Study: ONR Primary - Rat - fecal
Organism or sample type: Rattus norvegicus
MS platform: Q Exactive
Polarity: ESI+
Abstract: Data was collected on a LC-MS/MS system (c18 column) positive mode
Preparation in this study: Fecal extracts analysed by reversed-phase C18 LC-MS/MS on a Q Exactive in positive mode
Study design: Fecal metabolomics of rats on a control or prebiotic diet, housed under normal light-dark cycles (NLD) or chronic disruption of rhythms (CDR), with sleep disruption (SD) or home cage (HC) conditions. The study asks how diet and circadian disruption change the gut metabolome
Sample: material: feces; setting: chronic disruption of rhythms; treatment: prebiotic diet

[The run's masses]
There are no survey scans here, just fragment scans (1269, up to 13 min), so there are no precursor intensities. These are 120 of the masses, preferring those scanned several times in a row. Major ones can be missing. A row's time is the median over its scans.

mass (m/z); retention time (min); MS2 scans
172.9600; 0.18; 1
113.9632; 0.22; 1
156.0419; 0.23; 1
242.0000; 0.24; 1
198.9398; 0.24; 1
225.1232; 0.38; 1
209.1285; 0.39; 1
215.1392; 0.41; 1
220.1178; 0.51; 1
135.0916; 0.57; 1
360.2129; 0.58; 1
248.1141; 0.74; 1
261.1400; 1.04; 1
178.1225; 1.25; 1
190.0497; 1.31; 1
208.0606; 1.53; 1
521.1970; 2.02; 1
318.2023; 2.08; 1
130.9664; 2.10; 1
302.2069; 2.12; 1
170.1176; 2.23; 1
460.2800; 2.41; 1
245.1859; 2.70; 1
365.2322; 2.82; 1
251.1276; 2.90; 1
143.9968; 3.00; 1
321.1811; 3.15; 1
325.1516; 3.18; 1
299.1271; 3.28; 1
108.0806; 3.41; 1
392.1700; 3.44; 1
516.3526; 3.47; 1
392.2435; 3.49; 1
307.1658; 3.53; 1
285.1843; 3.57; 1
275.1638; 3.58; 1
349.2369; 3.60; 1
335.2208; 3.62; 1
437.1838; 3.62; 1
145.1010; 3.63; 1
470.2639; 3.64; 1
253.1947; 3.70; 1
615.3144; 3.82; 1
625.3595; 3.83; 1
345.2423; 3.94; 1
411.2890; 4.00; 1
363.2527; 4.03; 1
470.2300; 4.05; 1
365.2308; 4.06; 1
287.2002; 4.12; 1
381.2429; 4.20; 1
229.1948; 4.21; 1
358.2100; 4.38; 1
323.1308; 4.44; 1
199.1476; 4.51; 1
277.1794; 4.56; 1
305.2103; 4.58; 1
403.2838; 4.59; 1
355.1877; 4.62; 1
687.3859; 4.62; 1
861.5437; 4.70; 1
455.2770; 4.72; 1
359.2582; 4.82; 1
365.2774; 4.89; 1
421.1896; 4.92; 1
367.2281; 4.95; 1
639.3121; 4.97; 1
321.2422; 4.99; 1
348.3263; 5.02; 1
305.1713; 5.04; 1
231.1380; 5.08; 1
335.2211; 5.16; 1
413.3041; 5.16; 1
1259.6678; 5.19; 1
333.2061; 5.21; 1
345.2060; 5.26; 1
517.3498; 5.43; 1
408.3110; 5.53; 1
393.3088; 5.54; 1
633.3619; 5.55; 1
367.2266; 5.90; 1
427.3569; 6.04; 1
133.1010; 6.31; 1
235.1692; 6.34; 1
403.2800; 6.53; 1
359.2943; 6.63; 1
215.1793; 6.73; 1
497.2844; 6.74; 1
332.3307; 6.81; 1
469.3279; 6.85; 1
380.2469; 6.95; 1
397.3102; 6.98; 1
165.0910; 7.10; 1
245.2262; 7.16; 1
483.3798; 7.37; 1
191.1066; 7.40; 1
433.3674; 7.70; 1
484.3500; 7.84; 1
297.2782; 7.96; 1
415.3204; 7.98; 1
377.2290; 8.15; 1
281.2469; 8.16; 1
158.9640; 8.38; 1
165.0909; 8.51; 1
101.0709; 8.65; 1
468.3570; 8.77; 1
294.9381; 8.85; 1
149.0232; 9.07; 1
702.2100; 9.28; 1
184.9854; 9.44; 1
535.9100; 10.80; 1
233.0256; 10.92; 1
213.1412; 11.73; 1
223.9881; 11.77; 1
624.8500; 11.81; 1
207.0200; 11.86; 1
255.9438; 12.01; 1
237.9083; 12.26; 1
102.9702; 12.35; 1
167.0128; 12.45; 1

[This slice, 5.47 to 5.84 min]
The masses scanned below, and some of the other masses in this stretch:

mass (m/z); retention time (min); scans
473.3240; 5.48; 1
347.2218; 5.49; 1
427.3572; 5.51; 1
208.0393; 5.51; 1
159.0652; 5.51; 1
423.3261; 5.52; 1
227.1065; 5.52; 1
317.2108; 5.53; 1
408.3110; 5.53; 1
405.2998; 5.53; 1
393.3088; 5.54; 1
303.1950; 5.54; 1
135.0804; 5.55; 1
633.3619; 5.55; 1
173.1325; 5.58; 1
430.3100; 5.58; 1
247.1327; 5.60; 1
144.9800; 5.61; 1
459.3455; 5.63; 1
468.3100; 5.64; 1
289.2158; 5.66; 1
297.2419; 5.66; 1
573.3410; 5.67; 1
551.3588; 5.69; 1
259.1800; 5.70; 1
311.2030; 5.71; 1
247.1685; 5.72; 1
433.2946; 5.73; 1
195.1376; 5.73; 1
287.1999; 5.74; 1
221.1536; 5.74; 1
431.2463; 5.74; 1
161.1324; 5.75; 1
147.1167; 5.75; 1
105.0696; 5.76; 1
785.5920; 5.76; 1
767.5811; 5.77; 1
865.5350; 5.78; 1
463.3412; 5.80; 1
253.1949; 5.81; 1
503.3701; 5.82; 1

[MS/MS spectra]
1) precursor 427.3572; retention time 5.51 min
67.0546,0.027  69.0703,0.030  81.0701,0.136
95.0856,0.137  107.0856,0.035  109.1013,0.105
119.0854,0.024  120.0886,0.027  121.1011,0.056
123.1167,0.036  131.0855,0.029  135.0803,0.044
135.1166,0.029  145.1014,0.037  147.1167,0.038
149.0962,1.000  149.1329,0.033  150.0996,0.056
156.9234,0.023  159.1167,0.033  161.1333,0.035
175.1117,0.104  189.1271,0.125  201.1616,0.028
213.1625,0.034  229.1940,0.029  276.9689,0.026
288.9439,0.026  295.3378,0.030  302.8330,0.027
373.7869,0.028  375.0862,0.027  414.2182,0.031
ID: C29H47O2+; most likely C29H46O2 as [M+H]+. No structure assigned. (p = 0.82). Class: Prenol lipids.
Chance of each structure for C29H46O2 [M+H]+: 0.14 CC(C)=CCCC(C)=CCCC(C)CCCC1(C)CCc2c(C)c(O)c(C)c(C)c2O1 | 0.09 CC(=CCCC1(C)CCc2c(C)cc(C)c(C)c2O1)CCC=C(C)CCCC(C)CO (in silico) | 0.77 not listed
Peaks: 81.0701: C6H9+ | 95.0856: C7H11+ | 109.1013: C8H13+ | 121.1011: C9H13+ | 135.0803: C9H11O+ | 149.0962: C10H13O+ | 175.1117: C12H15O+ | 189.1271: C13H17O+

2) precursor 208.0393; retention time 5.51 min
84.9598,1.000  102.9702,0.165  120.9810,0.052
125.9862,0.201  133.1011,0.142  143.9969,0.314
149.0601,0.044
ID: Reads as calcium adduct ion (CaC7H10N3O2+). (p = 0.80)

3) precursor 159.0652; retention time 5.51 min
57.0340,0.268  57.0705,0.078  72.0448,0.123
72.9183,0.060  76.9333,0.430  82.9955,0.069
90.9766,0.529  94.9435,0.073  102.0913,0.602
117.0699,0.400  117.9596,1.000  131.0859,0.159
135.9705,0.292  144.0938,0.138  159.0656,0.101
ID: Reads as inorganic or metal-containing ion. This scan alone may not settle the call. (p = 0.78)

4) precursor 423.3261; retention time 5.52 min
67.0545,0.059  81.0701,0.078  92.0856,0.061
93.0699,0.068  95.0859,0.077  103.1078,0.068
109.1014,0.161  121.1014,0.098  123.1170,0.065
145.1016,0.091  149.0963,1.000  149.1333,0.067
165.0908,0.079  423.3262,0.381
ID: Best ion formula, uncertain: C29H43O2+. Another ion of the same compound would help confirm this. (p = 0.82).
Peaks: 67.0545: C5H7+ | 81.0701: C6H9+ | 93.0699: C7H9+ | 95.0859: C7H11+ | 109.1014: C8H13+ | 121.1014: C9H13+ | 123.1170: C9H15+ | 145.1016: C11H13+ | 149.0963: C10H13O+ | 149.1333: C11H17+ | 165.0908: C10H13O2+ | 423.3262: C29H43O2+ precursor

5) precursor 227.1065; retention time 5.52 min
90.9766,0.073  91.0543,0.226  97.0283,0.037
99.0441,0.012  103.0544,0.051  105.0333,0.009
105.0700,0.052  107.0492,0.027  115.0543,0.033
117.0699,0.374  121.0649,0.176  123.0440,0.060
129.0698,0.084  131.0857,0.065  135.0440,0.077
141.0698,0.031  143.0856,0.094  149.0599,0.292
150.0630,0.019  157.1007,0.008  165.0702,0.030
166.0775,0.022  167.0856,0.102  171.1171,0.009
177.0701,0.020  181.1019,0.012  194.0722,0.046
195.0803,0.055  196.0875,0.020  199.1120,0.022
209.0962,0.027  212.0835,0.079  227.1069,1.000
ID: [M+H]+ of C15H14O2; best candidate, uncertain: Pinosylvin methyl ether, COc1cc(O)cc(C=Cc2ccccc2)c1. (p = 0.65). Class: Stilbenes.
Chance of each structure for C15H14O2 [M+H]+: 0.65 Pinosylvin methyl ether, COc1cc(O)cc(C=Cc2ccccc2)c1 | 0.04 C=C1C(OC)=CC(=O)C1C=Cc1ccccc1 | 0.03 5-methoxy-2-[(E)-2-phenylethenyl]phenol, COc1ccc(C=Cc2ccccc2)c(O)c1 | 0.28 not listed
Peaks: 91.0543: C7H7+ | 97.0283: C5H5O2+ | 103.0544: C8H7+ | 105.0700: C8H9+ | 107.0492: C7H7O+ | 115.0543: C9H7+ | 117.0699: C9H9+ | 121.0649: C8H9O+ | 123.0440: C7H7O2+ | 129.0698: C10H9+ (C5H6O2 lost) | 131.0857: C10H11+ (C5H4O2 lost) | 135.0440: C8H7O2+ (C7H8 lost) | 141.0698: C11H9+ (C4H6O2 lost) | 143.0856: C11H11+ (C4H4O2 lost) | 149.0599: C9H9O2+ (C6H6 lost) | 165.0702: C13H9+ (C2H6O2 lost) | 167.0856: C13H11+ (C2H4O2 lost) | 177.0701: C14H9+ | 194.0722: C14H10O+• | 195.0803: C14H11O+ (CH4O lost) | 199.1120: C14H15O+ (CO lost) | 209.0962: C15H13O+ (H2O lost) | 212.0835: C14H12O2+• | 227.1069: C15H15O2+ precursor

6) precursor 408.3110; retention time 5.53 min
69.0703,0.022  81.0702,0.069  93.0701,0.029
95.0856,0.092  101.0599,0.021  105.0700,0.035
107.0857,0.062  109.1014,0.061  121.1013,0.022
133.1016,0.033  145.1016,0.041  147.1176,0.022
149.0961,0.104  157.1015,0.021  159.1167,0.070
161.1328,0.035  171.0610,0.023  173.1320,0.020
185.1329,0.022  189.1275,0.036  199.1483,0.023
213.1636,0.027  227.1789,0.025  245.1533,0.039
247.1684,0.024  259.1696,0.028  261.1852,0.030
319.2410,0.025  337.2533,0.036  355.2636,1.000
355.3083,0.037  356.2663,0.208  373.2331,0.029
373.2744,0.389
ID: [M+NH4]+ of C24H38O4; a weak lead is 7alpha-hydroxy-3-oxo-5beta-cholan-24-oate, CC(CCC(=O)O)C1CCC2C3C(O)CC4CC(=O)CCC4(C)C3CCC12C or something close to it. (p = 0.67). Class: Steroids and steroid derivatives.
Peaks: 81.0702: C6H9+ | 95.0856: C7H11+ | 107.0857: C8H11+ | 109.1014: C8H13+ | 145.1016: C11H13+ | 149.0961: C10H13O+ | 159.1167: C12H15+ | 355.2636: C24H35O2+ (2 H2O + NH3 lost) | 373.2744: C24H37O3+ (H2O + NH3 lost)

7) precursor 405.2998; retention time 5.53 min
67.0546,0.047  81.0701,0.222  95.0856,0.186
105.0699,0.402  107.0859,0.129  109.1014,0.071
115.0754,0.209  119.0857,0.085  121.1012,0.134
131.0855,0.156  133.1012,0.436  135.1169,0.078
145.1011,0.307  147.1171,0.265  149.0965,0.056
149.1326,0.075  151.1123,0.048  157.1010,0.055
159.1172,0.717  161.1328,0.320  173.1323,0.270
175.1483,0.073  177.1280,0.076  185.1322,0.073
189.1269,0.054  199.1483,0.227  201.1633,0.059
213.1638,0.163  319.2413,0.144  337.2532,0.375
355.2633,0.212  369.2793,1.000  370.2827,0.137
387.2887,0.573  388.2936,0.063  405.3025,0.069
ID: [M+H]+ of C25H40O4; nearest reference COC(=O)CCC(C)C1CCC2C3CC(=O)C4CC(O)CCC4(C)C3CCC12C, or a close isomer. Belongs to Steroids and steroid derivatives.
Peaks: 81.0701: C6H9+ | 95.0856: C7H11+ | 105.0699: C8H9+ | 107.0859: C8H11+ | 109.1014: C8H13+ | 115.0754: C6H11O2+ | 119.0857: C9H11+ | 121.1012: C9H13+ | 131.0855: C10H11+ | 133.1012: C10H13+ | 135.1169: C10H15+ | 145.1011: C11H13+ | 147.1171: C11H15+ | 149.1326: C11H17+ | 151.1123: C10H15O+ | 157.1010: C12H13+ | 159.1172: C12H15+ | 161.1328: C12H17+ | 173.1323: C13H17+ | 175.1483: C13H19+ | 177.1280: C12H17O+ | 185.1322: C14H17+ | 189.1269: C13H17O+ | 199.1483: C15H19+ | 201.1633: C15H21+ | 213.1638: C16H21+ | 319.2413: C24H31+ | 337.2532: C24H33O+ | 355.2633: C24H35O2+ | 369.2793: C25H37O2+ (2 H2O lost) | 387.2887: C25H39O3+ (H2O lost) | 405.3025: C25H41O4+ precursor

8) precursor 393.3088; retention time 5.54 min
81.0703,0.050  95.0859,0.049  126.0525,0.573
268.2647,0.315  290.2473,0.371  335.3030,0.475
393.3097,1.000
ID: [M+Na]+ of C21H42N2O3; probably Myristamidopropyl betaine, CCCCCCCCCCCCCC(=O)NCCC[N+](C)(C)CC(=O)[O-] or a near isomer. (p = 0.74). Class: Carboxylic acids and derivatives.
Peaks: 81.0703: C6H9+ | 95.0859: C7H11+ | 126.0525: C4H9NNaO2+ | 268.2647: C17H34NO+ | 290.2473: C19H32NO+ | 335.3030: C19H40N2NaO+ (C2H2O2 lost) | 393.3097: C21H42N2NaO3+ precursor

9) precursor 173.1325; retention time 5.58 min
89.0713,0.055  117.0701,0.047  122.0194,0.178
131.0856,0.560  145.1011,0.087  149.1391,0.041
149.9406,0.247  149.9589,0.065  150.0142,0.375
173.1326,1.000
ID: Composition C13H17+; not identified further.

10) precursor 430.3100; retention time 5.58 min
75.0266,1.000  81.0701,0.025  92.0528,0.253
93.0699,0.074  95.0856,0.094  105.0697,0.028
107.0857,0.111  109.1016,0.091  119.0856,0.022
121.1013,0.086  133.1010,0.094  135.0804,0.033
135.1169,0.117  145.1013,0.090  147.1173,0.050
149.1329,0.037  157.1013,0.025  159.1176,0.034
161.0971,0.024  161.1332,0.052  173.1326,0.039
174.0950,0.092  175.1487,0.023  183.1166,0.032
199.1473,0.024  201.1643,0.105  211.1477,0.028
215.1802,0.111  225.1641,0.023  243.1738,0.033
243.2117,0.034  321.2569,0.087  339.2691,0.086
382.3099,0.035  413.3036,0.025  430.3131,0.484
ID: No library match. Formula: undetermined. Fragments with one fitting formula: 161.1332 C12H17+, 145.1013 C11H13+, 135.1169 C10H15+, 133.1010 C10H13+, 121.1013 C9H13+, 109.1016 C8H13+, 107.0857 C8H11+, 95.0856 C7H11+, 93.0699 C7H9+.

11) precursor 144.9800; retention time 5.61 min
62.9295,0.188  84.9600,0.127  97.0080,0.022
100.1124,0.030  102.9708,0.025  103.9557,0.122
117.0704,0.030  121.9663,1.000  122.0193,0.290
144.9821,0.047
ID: Reads as inorganic or metal-containing ion. (p = 0.80)

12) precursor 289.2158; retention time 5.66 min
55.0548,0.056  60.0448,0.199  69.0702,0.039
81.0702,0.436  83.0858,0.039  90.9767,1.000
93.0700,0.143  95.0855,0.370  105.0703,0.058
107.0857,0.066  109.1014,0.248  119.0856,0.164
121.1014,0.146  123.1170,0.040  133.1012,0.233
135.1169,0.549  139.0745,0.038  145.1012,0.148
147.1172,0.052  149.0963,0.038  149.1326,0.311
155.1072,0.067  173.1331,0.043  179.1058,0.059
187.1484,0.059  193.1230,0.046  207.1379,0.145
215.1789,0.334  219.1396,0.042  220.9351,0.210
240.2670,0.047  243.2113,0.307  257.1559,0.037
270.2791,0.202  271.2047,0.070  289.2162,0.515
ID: Best ion formula, uncertain: C19H29O2+. (p = 0.90).
Peaks: 55.0548: C4H7+ | 81.0702: C6H9+ | 93.0700: C7H9+ | 95.0855: C7H11+ | 105.0703: C8H9+ | 107.0857: C8H11+ | 109.1014: C8H13+ | 119.0856: C9H11+ | 121.1014: C9H13+ | 123.1170: C9H15+ | 133.1012: C10H13+ | 135.1169: C10H15+ | 145.1012: C11H13+ | 147.1172: C11H15+ | 149.1326: C11H17+ | 155.1072: C9H15O2+ | 173.1331: C13H17+ | 179.1058: C11H15O2+ | 187.1484: C14H19+ | 193.1230: C12H17O2+ (C7H12 lost) | 207.1379: C13H19O2+ (C6H10 lost) | 215.1789: C16H23+ (C3H6O2 lost) | 243.2113: C18H27+ (CH2O2 lost) | 271.2047: C19H27O+ (H2O lost) | 289.2162: C19H29O2+ precursor

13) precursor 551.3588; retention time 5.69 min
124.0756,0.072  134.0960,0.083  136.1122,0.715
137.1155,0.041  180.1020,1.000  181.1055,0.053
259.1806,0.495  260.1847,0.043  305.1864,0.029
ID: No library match. Candidate ion formulas, none certain: C32H47N4O4+ 0.14. Fragments with one fitting formula: 136.1122 C9H14N+, 134.0960 C9H12N+, 124.0756 C7H10NO+.

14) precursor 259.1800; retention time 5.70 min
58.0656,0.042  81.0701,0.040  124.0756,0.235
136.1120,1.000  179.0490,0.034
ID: C16H23N2O+; most likely C16H22N2O as [M+H]+. No structure assigned. This scan alone may not settle the call. (p = 0.71).
Peaks: 58.0656: C3H8N+ | 81.0701: C6H9+ | 124.0756: C7H10NO+ | 136.1120: C9H14N+

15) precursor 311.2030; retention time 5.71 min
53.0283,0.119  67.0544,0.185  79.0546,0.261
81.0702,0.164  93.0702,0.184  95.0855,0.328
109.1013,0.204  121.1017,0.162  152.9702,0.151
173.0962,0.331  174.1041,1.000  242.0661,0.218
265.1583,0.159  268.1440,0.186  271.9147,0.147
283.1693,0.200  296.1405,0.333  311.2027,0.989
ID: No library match. Formula: undetermined. Fragments with one fitting formula: 121.1017 C9H13+, 109.1013 C8H13+, 95.0855 C7H11+, 93.0702 C7H9+, 81.0702 C6H9+, 79.0546 C6H7+, 67.0544 C5H7+.

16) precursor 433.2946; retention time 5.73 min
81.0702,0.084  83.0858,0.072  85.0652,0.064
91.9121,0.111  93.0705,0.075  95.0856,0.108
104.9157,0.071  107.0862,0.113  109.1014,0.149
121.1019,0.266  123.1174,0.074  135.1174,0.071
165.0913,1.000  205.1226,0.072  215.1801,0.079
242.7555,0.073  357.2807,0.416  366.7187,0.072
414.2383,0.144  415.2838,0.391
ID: Best ion formula, uncertain: C26H41O5+. (p = 0.70).
Peaks: 81.0702: C6H9+ | 83.0858: C6H11+ | 85.0652: C5H9O+ | 93.0705: C7H9+ | 95.0856: C7H11+ | 107.0862: C8H11+ | 109.1014: C8H13+ | 121.1019: C9H13+ | 123.1174: C9H15+ | 135.1174: C10H15+ | 165.0913: C10H13O2+ | 205.1226: C13H17O2+ | 215.1801: C16H23+ | 415.2838: C26H39O4+ (H2O lost)

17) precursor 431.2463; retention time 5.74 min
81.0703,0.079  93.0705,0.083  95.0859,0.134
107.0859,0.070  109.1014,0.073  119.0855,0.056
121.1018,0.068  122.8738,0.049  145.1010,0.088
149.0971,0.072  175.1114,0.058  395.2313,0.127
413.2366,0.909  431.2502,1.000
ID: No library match. Candidate ion formulas, none certain: C25H36ClN2O2+ 0.32. Neutral losses: H2O to 413.2366. Fragments with one fitting formula: 145.1010 C11H13+, 121.1018 C9H13+, 119.0855 C9H11+, 109.1014 C8H13+, 107.0859 C8H11+, 95.0859 C7H11+, 93.0705 C7H9+, 81.0703 C6H9+.

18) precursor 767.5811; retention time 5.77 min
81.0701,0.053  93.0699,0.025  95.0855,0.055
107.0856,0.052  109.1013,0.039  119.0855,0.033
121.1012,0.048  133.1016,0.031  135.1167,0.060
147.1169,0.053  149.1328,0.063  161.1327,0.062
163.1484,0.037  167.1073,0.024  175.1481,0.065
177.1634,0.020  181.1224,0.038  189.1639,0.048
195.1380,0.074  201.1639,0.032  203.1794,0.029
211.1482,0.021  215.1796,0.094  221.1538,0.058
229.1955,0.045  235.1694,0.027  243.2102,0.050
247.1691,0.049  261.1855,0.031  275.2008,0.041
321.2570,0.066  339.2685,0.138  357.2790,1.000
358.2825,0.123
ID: [M+H]+ of C48H78O7; a weak lead is CC(CCC(=O)OC1CCC2(C)C(CCC3C2CC(O)C2(C)C(C(C)CCC(=O)O)CCC32)C1)C1CCC2C3CCC4CC(O)CCC4(C)C3CC(O)C12C or something close to it. (p = 0.51). Class: Steroids and steroid derivatives.
Peaks: 81.0701: C6H9+ | 95.0855: C7H11+ | 107.0856: C8H11+ | 121.1012: C9H13+ | 135.1167: C10H15+ | 147.1169: C11H15+ | 149.1328: C11H17+ | 161.1327: C12H17+ | 175.1481: C13H19+ | 189.1639: C14H21+ | 195.1380: C12H19O2+ | 215.1796: C16H23+ | 221.1538: C14H21O2+ | 229.1955: C17H25+ | 243.2102: C18H27+ | 247.1691: C16H23O2+ | 275.2008: C18H27O2+ | 321.2570: C24H33+ | 339.2685: C24H35O+ | 357.2790: C24H37O2+

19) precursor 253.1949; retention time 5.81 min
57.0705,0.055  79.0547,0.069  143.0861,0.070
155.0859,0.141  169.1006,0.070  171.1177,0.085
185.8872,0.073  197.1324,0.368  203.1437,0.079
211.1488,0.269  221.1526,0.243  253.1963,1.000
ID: Best ion formula, uncertain: C19H25+. (p = 0.78).
Peaks: 57.0705: C4H9+ | 79.0547: C6H7+ | 143.0861: C11H11+ | 155.0859: C12H11+ (C7H14 lost) | 169.1006: C13H13+ (C6H12 lost) | 171.1177: C13H15+ (C6H10 lost) | 197.1324: C15H17+ (C4H8 lost) | 211.1488: C16H19+ (C3H6 lost) | 253.1963: C19H25+ precursor

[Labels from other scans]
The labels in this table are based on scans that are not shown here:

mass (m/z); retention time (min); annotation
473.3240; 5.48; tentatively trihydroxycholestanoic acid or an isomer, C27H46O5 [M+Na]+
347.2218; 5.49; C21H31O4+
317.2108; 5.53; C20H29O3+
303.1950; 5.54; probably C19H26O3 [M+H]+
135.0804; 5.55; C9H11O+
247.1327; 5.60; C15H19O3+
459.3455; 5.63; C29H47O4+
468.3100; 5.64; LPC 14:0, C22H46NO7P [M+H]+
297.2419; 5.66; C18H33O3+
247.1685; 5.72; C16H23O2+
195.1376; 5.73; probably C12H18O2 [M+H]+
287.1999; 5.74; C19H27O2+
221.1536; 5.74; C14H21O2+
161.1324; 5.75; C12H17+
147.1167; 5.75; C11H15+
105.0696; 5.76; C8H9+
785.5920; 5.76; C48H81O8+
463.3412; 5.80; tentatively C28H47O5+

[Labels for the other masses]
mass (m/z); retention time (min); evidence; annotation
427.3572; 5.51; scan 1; probably C29H46O2 [M+H]+
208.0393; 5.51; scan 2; probably a calcium adduct ion
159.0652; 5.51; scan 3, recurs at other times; probably an inorganic or metal-containing ion (perhaps background, or a peak's tail)
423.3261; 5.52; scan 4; tentatively C29H43O2+
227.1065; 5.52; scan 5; tentatively Pinosylvin methyl ether, C15H14O2 [M+H]+
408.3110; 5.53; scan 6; tentatively 7alpha-hydroxy-3-oxo-5beta-cholan-24-oate or an isomer, C24H38O4 [M+NH4]+
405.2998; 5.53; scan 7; tentatively COC(=O)CCC(C)C1CCC2C3CC(=O)C4CC(O)CCC4(C)C3CCC12C or an isomer, C25H40O4 [M+H]+
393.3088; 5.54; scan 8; likely Myristamidopropyl betaine or an isomer, C21H42N2O3 [M+Na]+, usually a lab contaminant
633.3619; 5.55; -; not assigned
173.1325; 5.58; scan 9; probably C13H17+
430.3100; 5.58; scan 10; not assigned
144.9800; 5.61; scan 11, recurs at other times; probably an inorganic or metal-containing ion (perhaps background, or a peak's tail)
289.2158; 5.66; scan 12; tentatively C19H29O2+
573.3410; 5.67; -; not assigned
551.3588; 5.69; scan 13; not assigned
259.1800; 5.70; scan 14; probably C16H22N2O [M+H]+
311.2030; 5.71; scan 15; not assigned
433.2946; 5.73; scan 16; tentatively C26H41O5+
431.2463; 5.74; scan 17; not assigned
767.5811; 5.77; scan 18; tentatively CC(CCC(=O)OC1CCC2(C)C(CCC3C2CC(O)C2(C)C(C(C)CCC(=O)O)CCC32)C1)C1CCC2C3CCC4CC(O)CCC4(C)C3CC(O)C12C or an isomer, C48H78O7 [M+H]+
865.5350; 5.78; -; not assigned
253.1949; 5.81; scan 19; tentatively C19H25+
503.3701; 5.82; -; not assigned